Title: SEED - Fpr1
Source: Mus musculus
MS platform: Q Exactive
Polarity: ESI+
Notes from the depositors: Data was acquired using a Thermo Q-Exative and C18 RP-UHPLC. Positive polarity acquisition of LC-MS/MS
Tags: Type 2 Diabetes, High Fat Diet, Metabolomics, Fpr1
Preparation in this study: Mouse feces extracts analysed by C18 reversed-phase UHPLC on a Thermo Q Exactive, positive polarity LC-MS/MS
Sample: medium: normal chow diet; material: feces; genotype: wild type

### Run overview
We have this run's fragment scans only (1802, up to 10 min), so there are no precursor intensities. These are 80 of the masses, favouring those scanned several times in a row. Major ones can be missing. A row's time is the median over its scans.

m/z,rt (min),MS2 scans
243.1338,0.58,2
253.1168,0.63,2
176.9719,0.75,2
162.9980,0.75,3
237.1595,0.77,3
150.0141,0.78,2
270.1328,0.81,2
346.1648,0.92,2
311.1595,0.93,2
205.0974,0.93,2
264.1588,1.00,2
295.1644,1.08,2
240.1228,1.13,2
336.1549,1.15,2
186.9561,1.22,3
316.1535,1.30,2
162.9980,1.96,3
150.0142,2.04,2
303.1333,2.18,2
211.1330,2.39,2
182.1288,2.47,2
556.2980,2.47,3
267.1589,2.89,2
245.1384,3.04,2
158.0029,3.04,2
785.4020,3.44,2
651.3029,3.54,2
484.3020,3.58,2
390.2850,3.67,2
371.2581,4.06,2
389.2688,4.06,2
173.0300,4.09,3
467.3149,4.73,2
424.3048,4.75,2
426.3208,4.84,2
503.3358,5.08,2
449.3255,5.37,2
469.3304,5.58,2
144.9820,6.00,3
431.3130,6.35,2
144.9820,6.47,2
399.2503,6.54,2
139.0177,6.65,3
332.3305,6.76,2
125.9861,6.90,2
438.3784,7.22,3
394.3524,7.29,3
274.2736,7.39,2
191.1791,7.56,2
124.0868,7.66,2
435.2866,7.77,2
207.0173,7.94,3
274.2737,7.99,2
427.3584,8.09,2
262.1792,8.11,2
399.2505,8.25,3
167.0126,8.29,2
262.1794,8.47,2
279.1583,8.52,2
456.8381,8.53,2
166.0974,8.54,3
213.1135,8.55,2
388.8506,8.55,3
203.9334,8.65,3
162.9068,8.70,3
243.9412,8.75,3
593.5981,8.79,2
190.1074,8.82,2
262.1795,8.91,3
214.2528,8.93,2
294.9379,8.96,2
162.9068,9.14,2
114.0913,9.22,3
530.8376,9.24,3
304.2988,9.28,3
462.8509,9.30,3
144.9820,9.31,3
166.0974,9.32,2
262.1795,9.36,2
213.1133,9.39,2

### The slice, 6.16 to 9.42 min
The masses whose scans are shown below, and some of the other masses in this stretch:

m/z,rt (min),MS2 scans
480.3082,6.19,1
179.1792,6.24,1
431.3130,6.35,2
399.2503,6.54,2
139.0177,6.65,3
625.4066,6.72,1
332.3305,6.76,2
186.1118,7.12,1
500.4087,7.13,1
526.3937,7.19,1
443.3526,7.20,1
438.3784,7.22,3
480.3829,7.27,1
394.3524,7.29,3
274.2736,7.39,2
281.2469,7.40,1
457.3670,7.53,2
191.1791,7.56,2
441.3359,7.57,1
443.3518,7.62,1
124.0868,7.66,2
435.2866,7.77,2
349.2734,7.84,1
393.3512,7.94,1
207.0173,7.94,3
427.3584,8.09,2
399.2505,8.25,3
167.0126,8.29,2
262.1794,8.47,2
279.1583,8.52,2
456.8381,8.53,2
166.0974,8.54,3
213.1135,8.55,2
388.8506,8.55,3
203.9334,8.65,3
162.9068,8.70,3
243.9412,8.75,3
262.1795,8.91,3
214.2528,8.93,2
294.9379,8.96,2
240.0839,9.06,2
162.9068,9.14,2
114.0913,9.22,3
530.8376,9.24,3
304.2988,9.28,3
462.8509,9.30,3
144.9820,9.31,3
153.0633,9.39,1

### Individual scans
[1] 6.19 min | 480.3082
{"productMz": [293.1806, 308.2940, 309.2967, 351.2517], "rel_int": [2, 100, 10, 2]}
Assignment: C23H47NO7P+; most likely C23H46NO7P as [M+H]+. No structure assigned. Likely class: Glycerophospholipids.
Annotated peaks: 308.2940 C20H38NO+
Ranked candidates for C23H46NO7P [M+H]+: GP-NAE 18:1, CCCCCCCCC=CCCCCCCCC(=O)NCCOP(=O)(O)OCC(O)CO 79% | something else 21%

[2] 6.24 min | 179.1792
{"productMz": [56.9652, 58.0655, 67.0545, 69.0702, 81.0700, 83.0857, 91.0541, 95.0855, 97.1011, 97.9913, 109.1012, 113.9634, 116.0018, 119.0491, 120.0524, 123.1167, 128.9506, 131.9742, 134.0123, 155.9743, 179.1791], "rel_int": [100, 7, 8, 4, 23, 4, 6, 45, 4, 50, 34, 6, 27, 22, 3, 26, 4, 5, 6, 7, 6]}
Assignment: Ion formula C13H23+; adduct and structure open. Much of the strong signal is not assigned to this ion.

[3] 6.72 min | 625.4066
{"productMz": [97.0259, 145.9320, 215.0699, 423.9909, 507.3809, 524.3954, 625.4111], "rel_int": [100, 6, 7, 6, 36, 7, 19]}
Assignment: Ion formula probably C36H58NaO7+. A better scan would help confirm this.
Annotated peaks: 97.0259 C3H6NaO2+ | 215.0699 C13H11O3+ | 625.4111 precursor

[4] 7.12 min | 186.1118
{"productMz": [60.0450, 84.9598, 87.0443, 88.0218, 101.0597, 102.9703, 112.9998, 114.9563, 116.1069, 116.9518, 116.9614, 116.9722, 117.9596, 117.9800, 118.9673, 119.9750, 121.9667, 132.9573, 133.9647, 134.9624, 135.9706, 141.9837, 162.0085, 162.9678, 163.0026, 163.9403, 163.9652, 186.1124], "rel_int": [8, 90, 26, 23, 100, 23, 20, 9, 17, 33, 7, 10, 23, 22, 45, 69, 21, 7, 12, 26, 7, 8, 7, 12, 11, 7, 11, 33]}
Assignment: Reads as inorganic or metal-containing ion. A better scan would help confirm this.

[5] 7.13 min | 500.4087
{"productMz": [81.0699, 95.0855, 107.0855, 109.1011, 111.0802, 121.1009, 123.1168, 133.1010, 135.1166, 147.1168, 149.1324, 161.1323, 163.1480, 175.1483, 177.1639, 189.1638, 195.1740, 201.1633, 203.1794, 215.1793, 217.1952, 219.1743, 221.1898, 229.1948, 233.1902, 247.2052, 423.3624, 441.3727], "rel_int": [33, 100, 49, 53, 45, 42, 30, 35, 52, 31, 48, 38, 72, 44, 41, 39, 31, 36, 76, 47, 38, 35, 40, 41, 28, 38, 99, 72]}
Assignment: Ion formula probably C32H54NO3+.
Annotated peaks: 81.0699 C6H9+ | 95.0855 C7H11+ | 107.0855 C8H11+ | 109.1011 C8H13+ | 111.0802 C7H11O+ | 121.1009 C9H13+ | 123.1168 C9H15+ | 133.1010 C10H13+ | 135.1166 C10H15+ | 147.1168 C11H15+ | 149.1324 C11H17+ | 161.1323 C12H17+ | 163.1480 C12H19+ | 175.1483 C13H19+ | 177.1639 C13H21+ | 189.1638 C14H21+ | 195.1740 C13H23O+ | 201.1633 C15H21+ | 203.1794 C15H23+ | 215.1793 C16H23+ | 217.1952 C16H25+ | 219.1743 C15H23O+ | 221.1898 C15H25O+ | 229.1948 C17H25+ | 233.1902 C16H25O+ | 247.2052 C17H27O+ | 423.3624 C30H47O+ | 441.3727 C30H49O2+

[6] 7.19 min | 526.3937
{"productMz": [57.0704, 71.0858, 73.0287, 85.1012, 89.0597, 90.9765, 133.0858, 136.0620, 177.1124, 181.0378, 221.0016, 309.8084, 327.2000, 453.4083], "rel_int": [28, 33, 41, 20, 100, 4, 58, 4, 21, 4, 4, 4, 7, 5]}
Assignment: C26H56NO9+; most likely C26H52O9 as [M+NH4]+. No structure assigned.
Annotated peaks: 57.0704 C4H9+ | 71.0858 C5H11+ | 73.0287 C3H5O2+ | 85.1012 C6H13+ | 89.0597 C4H9O2+ | 133.0858 C6H13O3+ | 177.1124 C8H17O4+ | 327.2000 C14H31O8+
Ranked candidates for C26H52O9 [M+NH4]+: CCCCCCCCCCCOCCOCCOCCOCCOCCOCCOCCOC=O (in silico) 9% | CCCCCCCCCCCC(=O)OCCOCCOCCOCCOCCOCCOCCO 6% | something else 85%

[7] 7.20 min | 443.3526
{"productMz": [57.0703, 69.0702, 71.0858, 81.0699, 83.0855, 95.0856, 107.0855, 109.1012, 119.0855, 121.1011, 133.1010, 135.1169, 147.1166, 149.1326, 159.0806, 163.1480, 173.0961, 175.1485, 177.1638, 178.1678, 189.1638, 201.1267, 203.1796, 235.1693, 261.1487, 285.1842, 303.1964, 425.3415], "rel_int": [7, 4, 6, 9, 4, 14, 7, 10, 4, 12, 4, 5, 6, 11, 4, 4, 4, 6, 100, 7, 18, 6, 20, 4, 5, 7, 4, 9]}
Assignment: Ion formula probably C29H47O3+.
Annotated peaks: 57.0703 C4H9+ | 69.0702 C5H9+ | 71.0858 C5H11+ | 81.0699 C6H9+ | 83.0855 C6H11+ | 95.0856 C7H11+ | 107.0855 C8H11+ | 109.1012 C8H13+ | 119.0855 C9H11+ | 121.1011 C9H13+ | 135.1169 C10H15+ | 147.1166 C11H15+ | 149.1326 C11H17+ | 163.1480 C12H19+ | 173.0961 C12H13O+ | 175.1485 C13H19+ | 177.1638 C13H21+ | 189.1638 C14H21+ | 201.1267 C14H17O+ | 203.1796 C15H23+ | 261.1487 C16H21O3+ | 285.1842 C19H25O2+ | 425.3415 C29H45O2+

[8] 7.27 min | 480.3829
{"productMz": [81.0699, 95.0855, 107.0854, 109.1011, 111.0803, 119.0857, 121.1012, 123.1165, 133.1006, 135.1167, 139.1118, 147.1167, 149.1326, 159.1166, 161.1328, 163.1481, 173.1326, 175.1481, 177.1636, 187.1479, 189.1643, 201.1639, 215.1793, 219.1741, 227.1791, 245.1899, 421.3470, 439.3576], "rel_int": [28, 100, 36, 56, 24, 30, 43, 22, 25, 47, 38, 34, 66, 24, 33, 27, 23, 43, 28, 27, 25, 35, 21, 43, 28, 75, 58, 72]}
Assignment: Ion formula probably C32H50NO2+.
Annotated peaks: 81.0699 C6H9+ | 95.0855 C7H11+ | 107.0854 C8H11+ | 109.1011 C8H13+ | 111.0803 C7H11O+ | 119.0857 C9H11+ | 121.1012 C9H13+ | 123.1165 C9H15+ | 133.1006 C10H13+ | 135.1167 C10H15+ | 139.1118 C9H15O+ | 147.1167 C11H15+ | 149.1326 C11H17+ | 159.1166 C12H15+ | 161.1328 C12H17+ | 163.1481 C12H19+ | 173.1326 C13H17+ | 175.1481 C13H19+ | 177.1636 C13H21+ | 187.1479 C14H19+ | 189.1643 C14H21+ | 201.1639 C15H21+ | 215.1793 C16H23+ | 219.1741 C15H23O+ | 227.1791 C17H23+ | 245.1899 C17H25O+ | 421.3470 C30H45O+ | 439.3576 C30H47O2+

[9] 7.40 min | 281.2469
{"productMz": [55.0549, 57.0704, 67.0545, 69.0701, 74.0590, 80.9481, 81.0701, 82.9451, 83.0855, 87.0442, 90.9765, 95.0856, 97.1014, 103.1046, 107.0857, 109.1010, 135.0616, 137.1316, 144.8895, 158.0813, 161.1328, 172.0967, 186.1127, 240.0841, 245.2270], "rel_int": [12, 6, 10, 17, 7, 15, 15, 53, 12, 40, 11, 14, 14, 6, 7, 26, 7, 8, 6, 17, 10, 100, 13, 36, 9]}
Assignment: Ion formula probably C18H33O2+. Much of the strong signal is not assigned to this ion.

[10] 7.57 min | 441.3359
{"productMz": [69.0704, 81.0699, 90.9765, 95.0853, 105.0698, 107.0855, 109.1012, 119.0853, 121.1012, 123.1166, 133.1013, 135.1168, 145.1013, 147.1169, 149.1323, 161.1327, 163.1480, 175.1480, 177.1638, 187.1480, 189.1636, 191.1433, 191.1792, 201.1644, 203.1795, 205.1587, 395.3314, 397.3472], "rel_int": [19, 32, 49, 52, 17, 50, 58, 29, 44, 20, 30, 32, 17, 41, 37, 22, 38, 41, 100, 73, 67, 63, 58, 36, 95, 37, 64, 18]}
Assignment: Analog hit: Ursolic acid | CC1CCC2(C(=O)O)CCC3(C)C(=CCC4C5(C)CCC(O)C(C)(C)C5CCC43C)C2C1C | [M+H]+ | delta -16.0313 | -CH4. That gives C29H44O3 ([M+H]+). Treat the relationship as a lead only.
Annotated peaks: 69.0704 C5H9+ | 81.0699 C6H9+ | 95.0853 C7H11+ | 105.0698 C8H9+ | 107.0855 C8H11+ | 109.1012 C8H13+ | 119.0853 C9H11+ | 121.1012 C9H13+ | 123.1166 C9H15+ | 133.1013 C10H13+ | 135.1168 C10H15+ | 145.1013 C11H13+ | 147.1169 C11H15+ | 149.1323 C11H17+ | 161.1327 C12H17+ | 163.1480 C12H19+ | 175.1480 C13H19+ | 177.1638 C13H21+ | 187.1480 C14H19+ | 189.1636 C14H21+ | 191.1433 C13H19O+ | 191.1792 C14H23+ | 201.1644 C15H21+ | 203.1795 C15H23+ | 205.1587 C14H21O+ | 395.3314 C28H43O+

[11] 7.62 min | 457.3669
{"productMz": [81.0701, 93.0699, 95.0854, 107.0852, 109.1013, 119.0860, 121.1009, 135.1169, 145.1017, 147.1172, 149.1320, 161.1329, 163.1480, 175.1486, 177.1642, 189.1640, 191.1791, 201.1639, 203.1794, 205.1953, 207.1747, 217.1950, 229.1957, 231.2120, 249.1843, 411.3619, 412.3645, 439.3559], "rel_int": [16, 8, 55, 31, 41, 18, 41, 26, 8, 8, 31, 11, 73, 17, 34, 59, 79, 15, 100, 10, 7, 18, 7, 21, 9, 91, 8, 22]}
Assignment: C30H49O3+; most likely C30H48O3 as [M+H]+. No structure assigned.
Annotated peaks: 81.0701 C6H9+ | 93.0699 C7H9+ | 95.0854 C7H11+ | 107.0852 C8H11+ | 109.1013 C8H13+ | 119.0860 C9H11+ | 121.1009 C9H13+ | 135.1169 C10H15+ | 145.1017 C11H13+ | 147.1172 C11H15+ | 149.1320 C11H17+ | 161.1329 C12H17+ | 163.1480 C12H19+ | 175.1486 C13H19+ | 177.1642 C13H21+ | 189.1640 C14H21+ | 191.1791 C14H23+ | 201.1639 C15H21+ | 203.1794 C15H23+ | 205.1953 C15H25+ | 207.1747 C14H23O+ | 217.1950 C16H25+ | 229.1957 C17H25+ | 249.1843 C16H25O2+ | 411.3619 C29H47O+ | 439.3559 C30H47O2+

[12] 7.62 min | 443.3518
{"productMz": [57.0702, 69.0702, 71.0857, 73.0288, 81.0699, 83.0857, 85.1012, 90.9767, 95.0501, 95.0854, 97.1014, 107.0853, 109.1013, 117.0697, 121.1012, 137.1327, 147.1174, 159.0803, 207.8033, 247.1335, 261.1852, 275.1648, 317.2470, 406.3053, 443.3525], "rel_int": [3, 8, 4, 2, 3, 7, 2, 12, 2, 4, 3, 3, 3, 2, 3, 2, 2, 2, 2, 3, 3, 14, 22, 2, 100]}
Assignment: Ion formula C29H47O3+; adduct and structure open.
Annotated peaks: 57.0702 C4H9+ | 69.0702 C5H9+ | 71.0857 C5H11+ | 73.0288 C3H5O2+ | 81.0699 C6H9+ | 83.0857 C6H11+ | 85.1012 C6H13+ | 95.0501 C6H7O+ | 95.0854 C7H11+ | 97.1014 C7H13+ | 107.0853 C8H11+ | 109.1013 C8H13+ | 117.0697 C9H9+ | 121.1012 C9H13+ | 137.1327 C10H17+ | 147.1174 C11H15+ | 159.0803 C11H11O+ | 247.1335 C15H19O3+ | 261.1852 C17H25O2+ | 275.1648 C17H23O3+ | 317.2470 C21H33O2+ | 443.3525 precursor

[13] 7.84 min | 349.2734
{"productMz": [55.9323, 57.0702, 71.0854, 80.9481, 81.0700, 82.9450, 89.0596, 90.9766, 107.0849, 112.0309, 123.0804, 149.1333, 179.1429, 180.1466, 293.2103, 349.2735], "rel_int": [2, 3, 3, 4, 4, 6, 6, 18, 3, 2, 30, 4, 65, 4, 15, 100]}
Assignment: Ion formula C22H37O3+; adduct and structure open.
Annotated peaks: 57.0702 C4H9+ | 71.0854 C5H11+ | 81.0700 C6H9+ | 107.0849 C8H11+ | 123.0804 C8H11O+ | 149.1333 C11H17+ | 179.1429 C12H19O+ | 293.2103 C18H29O3+ | 349.2735 precursor
Ranked candidates for C22H36O3 [M+H]+: CCCC=Cc1oc(CCCCCCCCCCC(=O)O)c(C)c1C 16% | something else 84%

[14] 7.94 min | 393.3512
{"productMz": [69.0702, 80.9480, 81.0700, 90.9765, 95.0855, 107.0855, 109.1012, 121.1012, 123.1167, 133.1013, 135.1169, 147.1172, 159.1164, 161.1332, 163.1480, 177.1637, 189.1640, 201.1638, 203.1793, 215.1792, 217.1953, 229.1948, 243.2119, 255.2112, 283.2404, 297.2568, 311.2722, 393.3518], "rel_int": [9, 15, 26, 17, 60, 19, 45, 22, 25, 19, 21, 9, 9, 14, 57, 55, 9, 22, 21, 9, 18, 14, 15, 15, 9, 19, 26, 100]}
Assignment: Ion formula C29H45+; adduct and structure open.
Annotated peaks: 69.0702 C5H9+ | 81.0700 C6H9+ | 95.0855 C7H11+ | 107.0855 C8H11+ | 109.1012 C8H13+ | 121.1012 C9H13+ | 123.1167 C9H15+ | 133.1013 C10H13+ | 135.1169 C10H15+ | 147.1172 C11H15+ | 159.1164 C12H15+ | 161.1332 C12H17+ | 163.1480 C12H19+ | 177.1637 C13H21+ | 189.1640 C14H21+ | 201.1638 C15H21+ | 203.1793 C15H23+ | 215.1792 C16H23+ | 217.1953 C16H25+ | 229.1948 C17H25+ | 255.2112 C19H27+ | 297.2568 C22H33+ | 311.2722 C23H35+ | 393.3518 precursor

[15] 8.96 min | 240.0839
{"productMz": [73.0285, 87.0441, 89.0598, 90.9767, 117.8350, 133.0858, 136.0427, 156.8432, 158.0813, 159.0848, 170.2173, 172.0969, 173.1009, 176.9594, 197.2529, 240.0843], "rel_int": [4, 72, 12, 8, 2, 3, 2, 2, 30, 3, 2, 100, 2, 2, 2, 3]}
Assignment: Ion formula C9H15NNaO5+; adduct and structure open. This ion alone may not settle the call.
Annotated peaks: 87.0441 C4H7O2+ | 89.0598 C4H9O2+ | 158.0813 C7H12NO3+ | 172.0969 C8H14NO3+ | 240.0843 precursor

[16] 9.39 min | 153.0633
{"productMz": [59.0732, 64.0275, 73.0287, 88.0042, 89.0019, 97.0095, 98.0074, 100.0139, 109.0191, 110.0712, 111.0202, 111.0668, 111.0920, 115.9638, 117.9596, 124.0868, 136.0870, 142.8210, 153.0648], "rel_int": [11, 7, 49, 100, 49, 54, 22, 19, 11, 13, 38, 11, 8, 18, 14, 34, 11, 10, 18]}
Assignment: Fragments with one fitting formula: 73.0287 C3H5O2+. Formula: undetermined. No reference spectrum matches.

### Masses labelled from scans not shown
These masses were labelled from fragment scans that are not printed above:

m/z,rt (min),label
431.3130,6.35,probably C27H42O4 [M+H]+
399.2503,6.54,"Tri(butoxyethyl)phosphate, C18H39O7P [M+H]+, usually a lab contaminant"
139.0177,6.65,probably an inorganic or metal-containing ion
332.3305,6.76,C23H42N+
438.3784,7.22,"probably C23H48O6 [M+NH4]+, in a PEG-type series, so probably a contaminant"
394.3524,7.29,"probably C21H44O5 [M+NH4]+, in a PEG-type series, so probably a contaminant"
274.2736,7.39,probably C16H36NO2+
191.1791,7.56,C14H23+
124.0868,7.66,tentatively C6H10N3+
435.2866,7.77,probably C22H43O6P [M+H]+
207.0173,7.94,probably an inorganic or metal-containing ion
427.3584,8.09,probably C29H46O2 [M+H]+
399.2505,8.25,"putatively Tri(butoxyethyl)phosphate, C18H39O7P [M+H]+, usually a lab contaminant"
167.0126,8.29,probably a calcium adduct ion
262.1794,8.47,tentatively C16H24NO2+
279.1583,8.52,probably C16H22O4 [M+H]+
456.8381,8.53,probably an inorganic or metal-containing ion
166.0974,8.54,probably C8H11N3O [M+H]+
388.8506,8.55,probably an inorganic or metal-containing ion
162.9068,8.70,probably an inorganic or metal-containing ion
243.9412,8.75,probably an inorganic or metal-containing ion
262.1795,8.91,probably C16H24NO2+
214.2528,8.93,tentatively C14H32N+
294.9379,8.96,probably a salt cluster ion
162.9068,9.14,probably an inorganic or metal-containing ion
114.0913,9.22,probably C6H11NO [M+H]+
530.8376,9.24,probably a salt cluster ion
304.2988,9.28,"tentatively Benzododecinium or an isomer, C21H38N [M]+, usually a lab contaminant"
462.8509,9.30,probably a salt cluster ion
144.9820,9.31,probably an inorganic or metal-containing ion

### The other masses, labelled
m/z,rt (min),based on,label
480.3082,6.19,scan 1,probably C23H46NO7P [M+H]+
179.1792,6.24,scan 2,probably C13H23+ (the spectrum may be mixed)
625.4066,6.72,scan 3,tentatively C36H58NaO7+
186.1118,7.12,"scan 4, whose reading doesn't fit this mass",unassigned
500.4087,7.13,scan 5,tentatively C32H54NO3+
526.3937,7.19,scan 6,probably C26H52O9 [M+NH4]+
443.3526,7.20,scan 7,tentatively C29H47O3+
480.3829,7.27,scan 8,tentatively C32H50NO2+
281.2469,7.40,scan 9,tentatively C18H33O2+ (the spectrum may be mixed)
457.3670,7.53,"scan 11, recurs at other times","probably C30H48O3 [M+H]+ (perhaps background, or a peak's tail)"
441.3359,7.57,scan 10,probably C29H44O3 [M+H]+
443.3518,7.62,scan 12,C29H47O3+
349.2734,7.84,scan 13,C22H37O3+
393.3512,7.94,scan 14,C29H45+
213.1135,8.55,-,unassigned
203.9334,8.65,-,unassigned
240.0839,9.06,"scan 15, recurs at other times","probably C9H15NNaO5+ (perhaps background, or a peak's tail)"
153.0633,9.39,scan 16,unassigned